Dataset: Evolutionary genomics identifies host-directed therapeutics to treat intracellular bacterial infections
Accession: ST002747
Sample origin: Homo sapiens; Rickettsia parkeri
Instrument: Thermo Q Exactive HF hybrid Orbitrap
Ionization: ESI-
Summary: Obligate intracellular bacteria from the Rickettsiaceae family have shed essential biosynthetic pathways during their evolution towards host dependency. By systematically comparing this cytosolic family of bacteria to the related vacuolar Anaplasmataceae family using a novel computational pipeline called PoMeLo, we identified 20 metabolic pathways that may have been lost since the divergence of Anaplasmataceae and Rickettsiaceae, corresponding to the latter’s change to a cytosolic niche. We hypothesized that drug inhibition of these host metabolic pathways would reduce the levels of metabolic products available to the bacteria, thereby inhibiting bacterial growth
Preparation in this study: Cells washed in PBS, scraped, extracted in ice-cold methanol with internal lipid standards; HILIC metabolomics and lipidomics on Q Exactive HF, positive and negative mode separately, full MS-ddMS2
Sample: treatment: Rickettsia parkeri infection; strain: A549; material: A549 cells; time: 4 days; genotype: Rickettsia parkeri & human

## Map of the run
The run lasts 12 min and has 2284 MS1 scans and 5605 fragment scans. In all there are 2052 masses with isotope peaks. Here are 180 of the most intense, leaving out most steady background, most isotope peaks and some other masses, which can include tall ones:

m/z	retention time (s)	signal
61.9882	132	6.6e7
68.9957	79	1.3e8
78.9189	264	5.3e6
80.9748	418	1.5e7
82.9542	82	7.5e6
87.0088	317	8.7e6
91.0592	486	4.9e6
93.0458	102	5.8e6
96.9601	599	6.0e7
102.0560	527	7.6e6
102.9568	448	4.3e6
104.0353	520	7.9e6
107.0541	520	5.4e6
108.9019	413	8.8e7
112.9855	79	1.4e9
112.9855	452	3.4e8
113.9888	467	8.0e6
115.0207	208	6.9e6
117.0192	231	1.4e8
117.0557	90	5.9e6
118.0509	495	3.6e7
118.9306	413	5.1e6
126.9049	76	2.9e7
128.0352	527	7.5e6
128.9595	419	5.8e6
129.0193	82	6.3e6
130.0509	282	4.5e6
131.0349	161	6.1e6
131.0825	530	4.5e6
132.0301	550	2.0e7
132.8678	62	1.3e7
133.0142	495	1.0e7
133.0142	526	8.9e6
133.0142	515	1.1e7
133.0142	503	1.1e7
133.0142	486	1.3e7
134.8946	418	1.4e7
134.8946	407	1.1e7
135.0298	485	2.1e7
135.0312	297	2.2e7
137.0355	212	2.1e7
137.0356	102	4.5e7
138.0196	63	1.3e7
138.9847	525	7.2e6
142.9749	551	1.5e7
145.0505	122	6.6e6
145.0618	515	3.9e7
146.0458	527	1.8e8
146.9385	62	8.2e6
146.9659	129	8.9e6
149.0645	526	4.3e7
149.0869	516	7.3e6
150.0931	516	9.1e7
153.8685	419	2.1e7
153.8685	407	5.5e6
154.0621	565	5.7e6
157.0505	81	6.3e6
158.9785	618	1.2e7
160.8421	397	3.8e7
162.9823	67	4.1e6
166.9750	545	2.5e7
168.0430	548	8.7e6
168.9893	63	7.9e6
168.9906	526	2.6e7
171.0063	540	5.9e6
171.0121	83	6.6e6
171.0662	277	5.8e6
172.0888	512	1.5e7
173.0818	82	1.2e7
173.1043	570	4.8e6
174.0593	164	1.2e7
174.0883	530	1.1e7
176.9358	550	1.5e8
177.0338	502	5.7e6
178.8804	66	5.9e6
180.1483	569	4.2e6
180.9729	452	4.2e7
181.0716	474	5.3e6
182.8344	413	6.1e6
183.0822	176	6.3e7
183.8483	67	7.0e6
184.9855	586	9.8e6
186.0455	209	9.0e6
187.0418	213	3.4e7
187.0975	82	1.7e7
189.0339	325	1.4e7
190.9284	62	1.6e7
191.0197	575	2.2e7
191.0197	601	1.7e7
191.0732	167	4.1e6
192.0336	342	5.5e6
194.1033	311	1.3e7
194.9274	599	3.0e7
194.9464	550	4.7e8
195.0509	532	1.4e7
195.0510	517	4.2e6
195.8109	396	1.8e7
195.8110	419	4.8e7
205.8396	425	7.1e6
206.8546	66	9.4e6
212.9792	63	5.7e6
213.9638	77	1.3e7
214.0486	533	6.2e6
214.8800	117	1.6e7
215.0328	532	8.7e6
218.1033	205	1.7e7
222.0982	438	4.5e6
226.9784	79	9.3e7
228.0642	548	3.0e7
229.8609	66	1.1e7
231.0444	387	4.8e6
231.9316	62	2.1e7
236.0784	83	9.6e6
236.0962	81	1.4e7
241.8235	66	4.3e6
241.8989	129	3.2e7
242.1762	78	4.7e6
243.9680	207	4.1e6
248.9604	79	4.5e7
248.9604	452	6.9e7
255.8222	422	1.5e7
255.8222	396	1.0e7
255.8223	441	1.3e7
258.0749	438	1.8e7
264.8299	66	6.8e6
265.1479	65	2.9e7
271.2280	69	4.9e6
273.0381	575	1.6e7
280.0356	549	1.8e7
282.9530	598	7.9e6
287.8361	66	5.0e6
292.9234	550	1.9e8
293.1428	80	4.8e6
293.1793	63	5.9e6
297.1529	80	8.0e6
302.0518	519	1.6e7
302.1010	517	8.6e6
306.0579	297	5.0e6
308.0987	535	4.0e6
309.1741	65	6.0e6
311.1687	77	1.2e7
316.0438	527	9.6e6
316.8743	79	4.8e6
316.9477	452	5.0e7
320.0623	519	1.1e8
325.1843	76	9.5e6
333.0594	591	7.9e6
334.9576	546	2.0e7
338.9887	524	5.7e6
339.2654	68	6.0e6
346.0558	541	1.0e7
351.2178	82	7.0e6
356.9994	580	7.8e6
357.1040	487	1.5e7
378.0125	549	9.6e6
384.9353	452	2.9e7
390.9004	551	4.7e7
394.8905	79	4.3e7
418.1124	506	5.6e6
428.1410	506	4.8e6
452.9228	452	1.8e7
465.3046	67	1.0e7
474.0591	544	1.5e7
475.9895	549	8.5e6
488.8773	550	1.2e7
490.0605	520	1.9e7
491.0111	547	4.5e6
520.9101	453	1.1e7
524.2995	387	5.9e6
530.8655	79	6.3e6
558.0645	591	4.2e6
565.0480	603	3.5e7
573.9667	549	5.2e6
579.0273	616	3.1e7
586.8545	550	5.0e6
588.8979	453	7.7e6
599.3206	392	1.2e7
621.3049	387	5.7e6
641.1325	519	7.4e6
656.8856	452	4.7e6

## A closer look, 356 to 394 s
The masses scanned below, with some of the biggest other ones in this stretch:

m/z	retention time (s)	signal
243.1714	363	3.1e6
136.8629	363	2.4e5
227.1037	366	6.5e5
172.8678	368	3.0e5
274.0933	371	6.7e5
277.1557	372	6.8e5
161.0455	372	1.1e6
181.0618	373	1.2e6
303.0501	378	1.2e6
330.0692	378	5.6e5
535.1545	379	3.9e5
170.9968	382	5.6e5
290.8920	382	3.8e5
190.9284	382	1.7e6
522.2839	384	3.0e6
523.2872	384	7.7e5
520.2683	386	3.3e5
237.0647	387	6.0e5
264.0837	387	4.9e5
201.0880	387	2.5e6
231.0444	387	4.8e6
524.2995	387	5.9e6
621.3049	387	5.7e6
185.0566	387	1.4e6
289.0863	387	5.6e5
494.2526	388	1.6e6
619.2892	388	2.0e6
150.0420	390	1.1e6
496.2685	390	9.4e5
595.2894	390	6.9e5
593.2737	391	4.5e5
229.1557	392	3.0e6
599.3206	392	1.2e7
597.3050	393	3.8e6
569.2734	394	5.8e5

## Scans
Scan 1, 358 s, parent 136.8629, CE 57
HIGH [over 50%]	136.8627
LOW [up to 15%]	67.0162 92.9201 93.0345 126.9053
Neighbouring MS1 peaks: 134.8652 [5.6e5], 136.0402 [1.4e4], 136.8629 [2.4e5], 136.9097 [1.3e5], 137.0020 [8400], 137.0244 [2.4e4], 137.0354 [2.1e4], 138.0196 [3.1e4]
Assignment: Likely inorganic or metal-containing ion. This scan alone may not settle the call. Confidence 0.78.

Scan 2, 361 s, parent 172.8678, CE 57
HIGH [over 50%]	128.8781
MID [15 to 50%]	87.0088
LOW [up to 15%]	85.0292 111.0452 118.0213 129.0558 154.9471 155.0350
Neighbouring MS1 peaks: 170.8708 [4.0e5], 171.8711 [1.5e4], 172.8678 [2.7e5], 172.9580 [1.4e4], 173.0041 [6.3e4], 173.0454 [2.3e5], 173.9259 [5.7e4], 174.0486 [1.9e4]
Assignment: Precursor loses CO2 to 128.8781. The spectrum may be mixed.

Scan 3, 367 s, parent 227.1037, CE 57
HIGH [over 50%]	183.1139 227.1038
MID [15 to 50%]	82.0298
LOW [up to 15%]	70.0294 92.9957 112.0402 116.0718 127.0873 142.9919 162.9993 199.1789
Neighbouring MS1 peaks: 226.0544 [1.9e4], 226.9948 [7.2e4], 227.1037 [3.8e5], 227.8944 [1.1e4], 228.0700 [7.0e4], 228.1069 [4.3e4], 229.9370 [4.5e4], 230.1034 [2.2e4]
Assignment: Likely Pyroglutamylvaline, CC(C)C(NC(=O)C1CCC(=O)N1)C(=O)O or a close isomer (C10H16N2O4, [M-H]-). Confidence 0.83.
Peak formulas, by exact mass:
70.0294 C3H4NO- (C7H11NO3 lost)
82.0298 C4H4NO- (C6H11NO3 lost)
112.0402 C5H6NO2- (C5H9NO2 lost)
116.0718 C5H10NO2- (C5H5NO2 lost)
127.0873 C6H11N2O- (C4H4O3 lost)
183.1139 C9H15N2O2- (CO2 lost)
227.1038 C10H15N2O4- precursor

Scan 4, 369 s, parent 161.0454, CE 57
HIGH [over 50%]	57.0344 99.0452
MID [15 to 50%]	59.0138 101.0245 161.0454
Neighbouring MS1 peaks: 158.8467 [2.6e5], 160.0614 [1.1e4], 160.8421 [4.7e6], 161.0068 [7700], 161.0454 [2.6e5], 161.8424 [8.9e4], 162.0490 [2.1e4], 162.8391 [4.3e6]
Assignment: The ion is C6H9O5-. Confidence 1.00. Class: Fatty Acyls.
Peak formulas, by exact mass:
57.0344 C3H5O- (C3H4O4 lost)
59.0138 C2H3O2- (C4H6O3 lost)
99.0452 C5H7O2- (CH2O3 lost)
101.0245 C4H5O3- (C2H4O2 lost)
161.0454 C6H9O5- precursor

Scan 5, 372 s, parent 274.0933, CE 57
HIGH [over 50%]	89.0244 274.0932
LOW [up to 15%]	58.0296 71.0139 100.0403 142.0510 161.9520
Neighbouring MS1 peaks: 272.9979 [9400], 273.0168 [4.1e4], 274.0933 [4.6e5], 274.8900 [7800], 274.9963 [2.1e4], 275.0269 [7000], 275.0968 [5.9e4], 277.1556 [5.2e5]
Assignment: Ion C11H16NO7-, likely [M-H]- of C11H17NO7; structure open. Confidence 0.96.
Candidates for C11H17NO7 [M-H]-, with the chance of each:
CC(O)=NC1C2OCC(O2)C(O)C1OC(C)C(=O)O 0.43
CC(=O)NC1C2COC(O2)C(O)C1OC(C)C(=O)O 0.06
something else 0.51
Peak formulas, by exact mass:
58.0296 C2H4NO-
71.0139 C3H3O2-
89.0244 C3H5O3- (C8H11NO4 lost)
100.0403 C4H6NO2- (C7H10O5 lost)
142.0510 C6H8NO3- (C5H8O4 lost)
274.0932 C11H16NO7- precursor

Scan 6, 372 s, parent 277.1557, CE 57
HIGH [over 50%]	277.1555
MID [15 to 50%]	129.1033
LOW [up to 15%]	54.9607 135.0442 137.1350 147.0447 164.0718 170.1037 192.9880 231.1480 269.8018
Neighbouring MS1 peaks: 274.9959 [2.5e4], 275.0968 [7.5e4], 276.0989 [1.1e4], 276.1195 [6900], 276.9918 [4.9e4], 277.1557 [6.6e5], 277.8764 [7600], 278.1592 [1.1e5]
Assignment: The ion is C15H21N2O3-. Confidence 1.00.
Peak formulas, by exact mass:
129.1033 C6H13N2O- (C9H8O2 lost)
135.0442 C8H7O2- (C7H14N2O lost)
147.0447 C9H7O2- (C6H14N2O lost)
164.0718 C9H10NO2- (C6H11NO lost)
277.1555 C15H21N2O3- precursor

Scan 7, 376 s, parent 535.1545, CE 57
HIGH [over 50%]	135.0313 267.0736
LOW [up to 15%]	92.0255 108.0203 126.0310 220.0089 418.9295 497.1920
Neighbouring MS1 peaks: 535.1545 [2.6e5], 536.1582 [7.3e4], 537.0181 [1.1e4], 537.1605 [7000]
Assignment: The ion is C20H23N8O10-. Confidence 0.98.
Peak formulas, by exact mass:
92.0255 C4H2N3-
108.0203 C4H2N3O-
126.0310 C4H4N3O2-
135.0313 C5H3N4O-
220.0089 C6H6NO8-
267.0736 C10H11N4O5-

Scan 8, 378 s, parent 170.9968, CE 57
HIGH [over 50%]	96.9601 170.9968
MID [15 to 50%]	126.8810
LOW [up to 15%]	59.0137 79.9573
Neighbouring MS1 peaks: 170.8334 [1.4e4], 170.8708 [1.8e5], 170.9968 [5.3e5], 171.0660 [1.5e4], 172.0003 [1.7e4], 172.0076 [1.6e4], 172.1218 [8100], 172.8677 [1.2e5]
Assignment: The ion is C3H7O6S-. Confidence 0.99.
Peak formulas, by exact mass:
59.0137 C2H3O2- (CH4O4S lost)
96.9601 HO4S- (C3H6O2 lost)
170.9968 C3H7O6S- precursor

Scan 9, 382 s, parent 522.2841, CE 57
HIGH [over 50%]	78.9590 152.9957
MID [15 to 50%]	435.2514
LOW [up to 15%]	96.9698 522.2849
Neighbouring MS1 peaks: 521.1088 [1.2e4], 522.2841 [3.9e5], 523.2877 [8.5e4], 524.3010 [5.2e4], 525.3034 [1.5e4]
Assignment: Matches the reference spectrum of LPS 18:1: C24H46NO9P, ion [M-H]-. The chain is known only by its carbons and double bonds.
Peak formulas, by exact mass:
78.9590 O3P-
96.9698 H2O4P-
152.9957 C3H6O5P-
435.2514 C21H40O7P- (C3H5NO2 lost)
522.2849 C24H45NO9P- precursor

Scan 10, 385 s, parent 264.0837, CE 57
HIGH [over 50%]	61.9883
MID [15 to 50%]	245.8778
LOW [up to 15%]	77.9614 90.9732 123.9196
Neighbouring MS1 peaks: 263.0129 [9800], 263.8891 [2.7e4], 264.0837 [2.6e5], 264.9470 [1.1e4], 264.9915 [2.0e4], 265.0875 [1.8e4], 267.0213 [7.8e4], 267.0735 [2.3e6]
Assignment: The ion is C8H14N3O7-. Confidence 0.92.

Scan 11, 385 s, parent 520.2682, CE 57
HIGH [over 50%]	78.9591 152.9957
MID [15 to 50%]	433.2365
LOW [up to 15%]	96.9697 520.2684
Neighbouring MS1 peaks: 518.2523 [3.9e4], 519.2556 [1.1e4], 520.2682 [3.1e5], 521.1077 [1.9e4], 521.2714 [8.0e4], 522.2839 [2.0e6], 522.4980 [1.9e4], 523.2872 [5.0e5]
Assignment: Ion C24H43NO9P-, likely [M-H]- of C24H44NO9P; structure open. Confidence 0.95.
Peak formulas, by exact mass:
78.9591 O3P-
96.9697 H2O4P-
152.9957 C3H6O5P-
433.2365 C21H38O7P- (C3H5NO2 lost)
520.2684 C24H43NO9P- precursor

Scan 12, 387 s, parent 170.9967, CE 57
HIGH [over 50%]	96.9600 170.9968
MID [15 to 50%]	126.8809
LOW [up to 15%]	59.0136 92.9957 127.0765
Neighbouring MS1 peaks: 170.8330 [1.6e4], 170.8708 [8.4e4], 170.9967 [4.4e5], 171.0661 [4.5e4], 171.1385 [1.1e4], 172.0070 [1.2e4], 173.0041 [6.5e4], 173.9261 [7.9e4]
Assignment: Best ion formula, uncertain: C3H7O6S-. This scan alone may not settle the call. Confidence 0.85.
Peak formulas, by exact mass:
59.0136 C2H3O2- (CH4O4S lost)
96.9600 HO4S- (C3H6O2 lost)
170.9968 C3H7O6S- precursor

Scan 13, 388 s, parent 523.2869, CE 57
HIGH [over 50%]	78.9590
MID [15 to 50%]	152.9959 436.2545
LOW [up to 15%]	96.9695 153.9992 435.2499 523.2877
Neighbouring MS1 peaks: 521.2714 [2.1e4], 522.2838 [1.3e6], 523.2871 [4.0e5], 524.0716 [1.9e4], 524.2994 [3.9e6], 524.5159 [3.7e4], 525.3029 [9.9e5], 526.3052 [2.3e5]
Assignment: Likely the lipid LPS 18:1 (C24H46NO9P, [M-H]-). What was isolated is the M+1 isotope of that ion. Confidence 0.86.

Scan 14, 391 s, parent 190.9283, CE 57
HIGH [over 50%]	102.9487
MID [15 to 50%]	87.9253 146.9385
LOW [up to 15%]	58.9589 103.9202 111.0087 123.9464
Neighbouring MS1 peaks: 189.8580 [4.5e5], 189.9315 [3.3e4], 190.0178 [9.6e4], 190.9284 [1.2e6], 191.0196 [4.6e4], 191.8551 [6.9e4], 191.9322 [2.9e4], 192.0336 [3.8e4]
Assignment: Likely inorganic or metal-containing ion. Confidence 0.80.

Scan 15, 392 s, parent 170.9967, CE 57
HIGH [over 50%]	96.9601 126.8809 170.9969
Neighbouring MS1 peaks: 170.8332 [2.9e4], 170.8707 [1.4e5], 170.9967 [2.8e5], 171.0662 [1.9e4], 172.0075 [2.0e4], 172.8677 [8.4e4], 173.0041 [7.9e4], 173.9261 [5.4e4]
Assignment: Best ion formula, uncertain: C3H7O6S-. Confidence 0.86.
Peak formulas, by exact mass:
96.9601 HO4S- (C3H6O2 lost)
170.9969 C3H7O6S- precursor

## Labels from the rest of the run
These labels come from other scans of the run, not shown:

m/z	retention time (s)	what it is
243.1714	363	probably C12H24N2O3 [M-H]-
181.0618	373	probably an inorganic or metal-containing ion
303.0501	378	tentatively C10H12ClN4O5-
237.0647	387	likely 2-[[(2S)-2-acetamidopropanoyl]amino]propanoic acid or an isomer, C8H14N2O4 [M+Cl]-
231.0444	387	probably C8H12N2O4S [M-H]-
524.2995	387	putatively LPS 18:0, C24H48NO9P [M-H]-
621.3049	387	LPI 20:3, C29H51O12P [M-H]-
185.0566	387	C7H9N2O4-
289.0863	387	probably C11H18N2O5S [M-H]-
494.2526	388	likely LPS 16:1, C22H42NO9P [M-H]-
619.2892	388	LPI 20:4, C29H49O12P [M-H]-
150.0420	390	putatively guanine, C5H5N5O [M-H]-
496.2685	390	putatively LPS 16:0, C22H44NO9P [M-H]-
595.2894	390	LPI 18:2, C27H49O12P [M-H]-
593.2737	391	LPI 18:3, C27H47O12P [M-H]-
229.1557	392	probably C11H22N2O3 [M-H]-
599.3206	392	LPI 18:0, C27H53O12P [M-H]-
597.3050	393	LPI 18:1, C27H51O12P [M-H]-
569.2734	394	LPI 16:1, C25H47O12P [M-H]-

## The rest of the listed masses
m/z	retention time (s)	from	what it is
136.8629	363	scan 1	probably an inorganic or metal-containing ion
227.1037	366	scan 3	likely Pyroglutamylvaline or an isomer, C10H16N2O4 [M-H]-
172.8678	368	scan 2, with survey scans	probably an isotope peak of 170.8708
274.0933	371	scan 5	probably C11H17NO7 [M-H]-
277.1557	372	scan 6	C15H21N2O3-
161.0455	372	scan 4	C6H9O5-
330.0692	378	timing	probably [M+NO3]- of the molecule that gives 303.0501 (tentatively C10H12N4O5)
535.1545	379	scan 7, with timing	probably [2M-H]- of the molecule that gives 303.0501 (tentatively C10H12N4O5)
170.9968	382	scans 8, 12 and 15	C3H7O6S-
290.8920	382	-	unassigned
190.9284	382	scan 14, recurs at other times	probably an inorganic or metal-containing ion (perhaps background, or a peak's tail)
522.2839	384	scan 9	putatively LPS 18:1, C24H46NO9P [M-H]-
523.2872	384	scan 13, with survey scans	probably an isotope peak of 522.2839
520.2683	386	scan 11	probably C24H44NO9P [M-H]-
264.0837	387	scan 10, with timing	probably [M+NO3]- of the molecule that gives 237.0647 (C8H14N2O4)
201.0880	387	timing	probably [M-H]- of the molecule that gives 237.0647 (C8H14N2O4)

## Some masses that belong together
- At 378 s, 3 masses probably come from one molecule, C10H12N4O5: 303.0501 [M+Cl]-, 330.0692 [M+NO3]- and 535.1545 [2M-H]-.
- At 387 s, 3 masses probably come from one molecule, likely 2-[[(2S)-2-acetamidopropanoyl]amino]propanoic acid or an isomer (C8H14N2O4): 237.0647 [M+Cl]-, 201.0880 [M-H]- and 264.0837 [M+NO3]-.